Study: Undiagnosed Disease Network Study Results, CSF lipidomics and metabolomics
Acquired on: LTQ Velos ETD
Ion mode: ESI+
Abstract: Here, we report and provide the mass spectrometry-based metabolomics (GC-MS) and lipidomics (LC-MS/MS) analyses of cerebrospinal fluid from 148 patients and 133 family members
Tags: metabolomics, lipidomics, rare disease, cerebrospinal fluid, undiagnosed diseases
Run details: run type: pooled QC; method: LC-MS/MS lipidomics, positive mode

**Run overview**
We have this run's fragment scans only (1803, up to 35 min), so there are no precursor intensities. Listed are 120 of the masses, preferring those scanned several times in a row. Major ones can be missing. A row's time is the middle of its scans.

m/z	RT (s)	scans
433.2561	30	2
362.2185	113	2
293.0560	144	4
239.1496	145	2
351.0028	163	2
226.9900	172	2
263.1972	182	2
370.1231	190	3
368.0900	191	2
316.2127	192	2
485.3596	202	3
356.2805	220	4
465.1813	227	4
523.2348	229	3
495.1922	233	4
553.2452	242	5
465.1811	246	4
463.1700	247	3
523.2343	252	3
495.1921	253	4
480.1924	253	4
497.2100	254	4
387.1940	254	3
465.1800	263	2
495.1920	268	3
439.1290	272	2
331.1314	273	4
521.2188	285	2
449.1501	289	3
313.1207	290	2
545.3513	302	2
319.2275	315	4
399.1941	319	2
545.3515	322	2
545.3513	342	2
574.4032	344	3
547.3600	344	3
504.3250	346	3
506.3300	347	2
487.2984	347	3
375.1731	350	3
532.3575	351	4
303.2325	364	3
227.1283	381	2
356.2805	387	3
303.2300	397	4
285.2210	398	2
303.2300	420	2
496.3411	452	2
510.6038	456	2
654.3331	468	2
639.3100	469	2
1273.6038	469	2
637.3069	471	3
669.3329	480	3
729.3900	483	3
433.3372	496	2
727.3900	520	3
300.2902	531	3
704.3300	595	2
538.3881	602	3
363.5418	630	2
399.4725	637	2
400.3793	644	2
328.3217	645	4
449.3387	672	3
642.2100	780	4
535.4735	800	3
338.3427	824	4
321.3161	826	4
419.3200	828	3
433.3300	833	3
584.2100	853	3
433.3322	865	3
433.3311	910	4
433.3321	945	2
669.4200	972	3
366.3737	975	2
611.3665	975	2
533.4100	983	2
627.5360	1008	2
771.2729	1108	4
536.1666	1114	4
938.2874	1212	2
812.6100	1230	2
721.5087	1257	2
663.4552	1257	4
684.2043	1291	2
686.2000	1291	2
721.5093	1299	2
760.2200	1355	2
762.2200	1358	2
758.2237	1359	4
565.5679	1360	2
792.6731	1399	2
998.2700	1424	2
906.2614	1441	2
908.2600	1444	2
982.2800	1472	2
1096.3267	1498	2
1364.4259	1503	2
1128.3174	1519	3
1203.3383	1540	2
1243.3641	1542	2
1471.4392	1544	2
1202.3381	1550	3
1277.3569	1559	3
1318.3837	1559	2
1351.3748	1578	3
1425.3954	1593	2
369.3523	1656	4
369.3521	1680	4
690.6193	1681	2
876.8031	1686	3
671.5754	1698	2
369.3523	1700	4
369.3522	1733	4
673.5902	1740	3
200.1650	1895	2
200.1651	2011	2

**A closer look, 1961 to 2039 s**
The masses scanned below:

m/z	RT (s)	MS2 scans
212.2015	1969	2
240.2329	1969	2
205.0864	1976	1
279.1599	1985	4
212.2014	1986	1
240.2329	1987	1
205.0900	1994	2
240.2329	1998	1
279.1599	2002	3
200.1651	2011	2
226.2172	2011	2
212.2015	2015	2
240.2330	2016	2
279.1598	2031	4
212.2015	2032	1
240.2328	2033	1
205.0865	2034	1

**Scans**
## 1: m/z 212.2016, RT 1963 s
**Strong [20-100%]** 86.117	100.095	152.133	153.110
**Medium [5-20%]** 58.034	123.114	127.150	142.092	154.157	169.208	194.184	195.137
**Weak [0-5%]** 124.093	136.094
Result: Ion formula probably C13H26NO+. A better scan would help confirm this.

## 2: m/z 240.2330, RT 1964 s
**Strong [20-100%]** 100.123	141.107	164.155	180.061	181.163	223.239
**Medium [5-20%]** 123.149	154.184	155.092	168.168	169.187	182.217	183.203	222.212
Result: Ion formula probably C15H30NO+. A better scan would help confirm this.

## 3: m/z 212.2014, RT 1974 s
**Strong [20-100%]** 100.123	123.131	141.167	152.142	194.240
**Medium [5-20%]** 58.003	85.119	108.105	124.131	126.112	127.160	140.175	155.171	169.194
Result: Ion formula probably C13H26NO+. A better scan would help confirm this.

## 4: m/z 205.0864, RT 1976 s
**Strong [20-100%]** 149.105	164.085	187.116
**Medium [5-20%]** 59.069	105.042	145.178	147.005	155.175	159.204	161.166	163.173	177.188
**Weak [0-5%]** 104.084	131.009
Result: Ion formula probably C12H13O3+. A better scan would help confirm this. Some main peaks are unassigned, so the spectrum may be mixed.

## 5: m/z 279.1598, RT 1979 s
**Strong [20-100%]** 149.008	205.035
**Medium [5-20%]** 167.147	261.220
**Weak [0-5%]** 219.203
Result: Ion formula probably C16H23O4+. Some main peaks are unassigned, so the spectrum may be mixed.

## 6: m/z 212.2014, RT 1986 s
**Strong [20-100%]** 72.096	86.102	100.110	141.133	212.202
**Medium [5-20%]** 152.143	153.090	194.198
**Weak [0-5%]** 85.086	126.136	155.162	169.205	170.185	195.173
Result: Ion formula probably C13H26NO+.

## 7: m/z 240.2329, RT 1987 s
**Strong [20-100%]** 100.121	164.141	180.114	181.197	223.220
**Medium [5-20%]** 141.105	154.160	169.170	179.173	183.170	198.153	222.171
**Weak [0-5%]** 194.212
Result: C15H30NO+; most likely C15H29NO as [M+H]+. No structure assigned.

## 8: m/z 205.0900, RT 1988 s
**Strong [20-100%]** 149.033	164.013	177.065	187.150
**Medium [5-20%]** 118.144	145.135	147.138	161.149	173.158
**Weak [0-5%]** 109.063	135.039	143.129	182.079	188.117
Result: No formula scored well. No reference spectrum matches.

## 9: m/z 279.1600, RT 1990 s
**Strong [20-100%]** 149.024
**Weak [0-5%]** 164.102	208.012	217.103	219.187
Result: C16H23O4+; most likely C16H22O4 as [M+H]+. No structure assigned. Estimated probability 0.84. Class: Benzene and substituted derivatives.
Peak formulas, by exact mass:
- 149.024 = C8H5O3+

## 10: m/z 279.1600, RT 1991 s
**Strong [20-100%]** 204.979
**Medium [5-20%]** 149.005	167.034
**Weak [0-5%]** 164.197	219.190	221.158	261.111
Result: Composition C16H23O4+; not identified further. A better scan would help confirm this. Some main peaks are unassigned, so the spectrum may be mixed.

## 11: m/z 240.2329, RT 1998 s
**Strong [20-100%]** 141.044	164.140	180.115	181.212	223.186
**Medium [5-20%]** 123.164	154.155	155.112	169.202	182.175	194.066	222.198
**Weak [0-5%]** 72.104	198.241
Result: Ion formula probably C15H30NO+. A better scan would help confirm this.

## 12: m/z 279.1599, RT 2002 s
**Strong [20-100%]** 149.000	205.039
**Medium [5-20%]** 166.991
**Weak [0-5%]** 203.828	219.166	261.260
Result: Composition C16H23O4+; not identified further. A better scan would help confirm this. Some main peaks are unassigned, so the spectrum may be mixed.

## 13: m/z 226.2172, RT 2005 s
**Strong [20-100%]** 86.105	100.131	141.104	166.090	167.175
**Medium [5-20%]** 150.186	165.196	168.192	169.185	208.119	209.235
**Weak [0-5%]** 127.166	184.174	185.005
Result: Ion formula probably C14H28NO+. A better scan would help confirm this.

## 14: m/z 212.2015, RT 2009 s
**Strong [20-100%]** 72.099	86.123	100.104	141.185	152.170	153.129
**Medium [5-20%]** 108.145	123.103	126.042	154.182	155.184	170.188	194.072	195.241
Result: Ion formula probably C13H26NO+. A better scan would help confirm this.

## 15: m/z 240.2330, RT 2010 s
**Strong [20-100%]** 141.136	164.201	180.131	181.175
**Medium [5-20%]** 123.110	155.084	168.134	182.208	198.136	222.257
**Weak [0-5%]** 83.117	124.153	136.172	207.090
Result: Ion formula probably C15H30NO+. A better scan would help confirm this.

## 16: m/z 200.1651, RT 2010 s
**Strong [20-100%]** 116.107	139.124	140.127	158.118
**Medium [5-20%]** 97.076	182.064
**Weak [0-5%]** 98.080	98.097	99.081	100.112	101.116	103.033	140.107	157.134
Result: Ion formula probably C11H22NO2+. A better scan would help confirm this.

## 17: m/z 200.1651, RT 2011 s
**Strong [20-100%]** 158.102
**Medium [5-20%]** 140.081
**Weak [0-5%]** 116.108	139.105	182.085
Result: Ion formula probably C11H22NO2+. Some main peaks are unassigned, so the spectrum may be mixed.

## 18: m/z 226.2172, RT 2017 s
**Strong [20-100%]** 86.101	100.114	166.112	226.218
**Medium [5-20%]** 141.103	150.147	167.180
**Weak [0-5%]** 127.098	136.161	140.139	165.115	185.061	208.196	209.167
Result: Ion formula probably C14H28NO+. A better scan would help confirm this.

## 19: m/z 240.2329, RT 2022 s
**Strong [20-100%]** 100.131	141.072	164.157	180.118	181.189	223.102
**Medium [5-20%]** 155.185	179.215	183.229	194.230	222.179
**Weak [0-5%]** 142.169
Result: Ion formula probably C15H30NO+. A better scan would help confirm this.

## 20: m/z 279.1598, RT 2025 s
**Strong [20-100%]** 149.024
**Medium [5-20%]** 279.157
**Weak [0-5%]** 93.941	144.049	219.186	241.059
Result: C16H23O4+; most likely C16H22O4 as [M+H]+. No structure assigned. Estimated probability 0.86. Class: Benzene and substituted derivatives.
Peak formulas, by exact mass:
- 149.024 = C8H5O3+
- 279.157 = C16H23O4+ precursor

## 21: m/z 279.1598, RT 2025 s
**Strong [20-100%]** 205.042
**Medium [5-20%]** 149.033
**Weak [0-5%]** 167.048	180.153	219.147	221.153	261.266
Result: Composition C16H23O4+; not identified further. A better scan would help confirm this. Some main peaks are unassigned, so the spectrum may be mixed.

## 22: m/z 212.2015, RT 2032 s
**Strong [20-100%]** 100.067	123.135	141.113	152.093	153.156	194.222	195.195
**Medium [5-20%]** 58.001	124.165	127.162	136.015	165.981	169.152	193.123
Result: Ion formula probably C13H26NO+. A better scan would help confirm this.

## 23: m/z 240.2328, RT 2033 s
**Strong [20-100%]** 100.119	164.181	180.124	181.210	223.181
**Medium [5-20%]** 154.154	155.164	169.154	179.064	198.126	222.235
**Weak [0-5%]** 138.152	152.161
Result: Ion formula probably C15H30NO+. A better scan would help confirm this.

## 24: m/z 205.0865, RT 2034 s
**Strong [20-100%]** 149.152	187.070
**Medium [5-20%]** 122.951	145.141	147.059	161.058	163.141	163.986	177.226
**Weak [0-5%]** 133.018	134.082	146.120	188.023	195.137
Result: Ion formula probably C12H13O3+. A better scan would help confirm this. Some main peaks are unassigned, so the spectrum may be mixed.

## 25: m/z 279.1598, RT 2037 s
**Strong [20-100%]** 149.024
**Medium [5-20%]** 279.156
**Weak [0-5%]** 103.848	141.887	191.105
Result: C16H23O4+; most likely C16H22O4 as [M+H]+. No structure assigned. Estimated probability 0.86. Class: Benzene and substituted derivatives.
Peak formulas, by exact mass:
- 149.024 = C8H5O3+

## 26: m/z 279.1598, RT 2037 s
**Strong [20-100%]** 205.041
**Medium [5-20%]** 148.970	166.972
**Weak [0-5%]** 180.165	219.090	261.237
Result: Composition C16H23O4+; not identified further. A better scan would help confirm this. Some main peaks are unassigned, so the spectrum may be mixed.

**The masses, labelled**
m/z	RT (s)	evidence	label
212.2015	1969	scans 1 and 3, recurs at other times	tentatively C13H26NO+ (perhaps background, or a peak's tail)
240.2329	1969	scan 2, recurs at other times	tentatively C15H30NO+ (perhaps background, or a peak's tail)
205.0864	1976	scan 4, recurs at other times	tentatively C12H13O3+ (the spectrum may be mixed) (perhaps background, or a peak's tail)
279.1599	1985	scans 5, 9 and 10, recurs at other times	probably C16H22O4 [M+H]+ (perhaps background, or a peak's tail)
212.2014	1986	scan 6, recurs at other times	tentatively C13H26NO+ (perhaps background, or a peak's tail)
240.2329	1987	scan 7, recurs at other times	probably C15H29NO [M+H]+ (perhaps background, or a peak's tail)
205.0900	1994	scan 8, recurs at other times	unknown (perhaps background, or a peak's tail)
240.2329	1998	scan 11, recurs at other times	tentatively C15H30NO+ (perhaps background, or a peak's tail)
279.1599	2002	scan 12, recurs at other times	probably C16H23O4+ (the spectrum may be mixed) (perhaps background, or a peak's tail)
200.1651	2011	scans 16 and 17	tentatively C11H22NO2+
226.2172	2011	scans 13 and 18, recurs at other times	tentatively C14H28NO+ (perhaps background, or a peak's tail)
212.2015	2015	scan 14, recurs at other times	tentatively C13H26NO+ (perhaps background, or a peak's tail)
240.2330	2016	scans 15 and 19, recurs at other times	tentatively C15H30NO+ (perhaps background, or a peak's tail)
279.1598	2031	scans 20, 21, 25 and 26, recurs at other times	probably C16H22O4 [M+H]+ (perhaps background, or a peak's tail)
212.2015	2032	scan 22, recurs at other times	tentatively C13H26NO+ (perhaps background, or a peak's tail)
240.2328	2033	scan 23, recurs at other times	tentatively C15H30NO+ (perhaps background, or a peak's tail)
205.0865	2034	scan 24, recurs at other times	tentatively C12H13O3+ (the spectrum may be mixed) (perhaps background, or a peak's tail)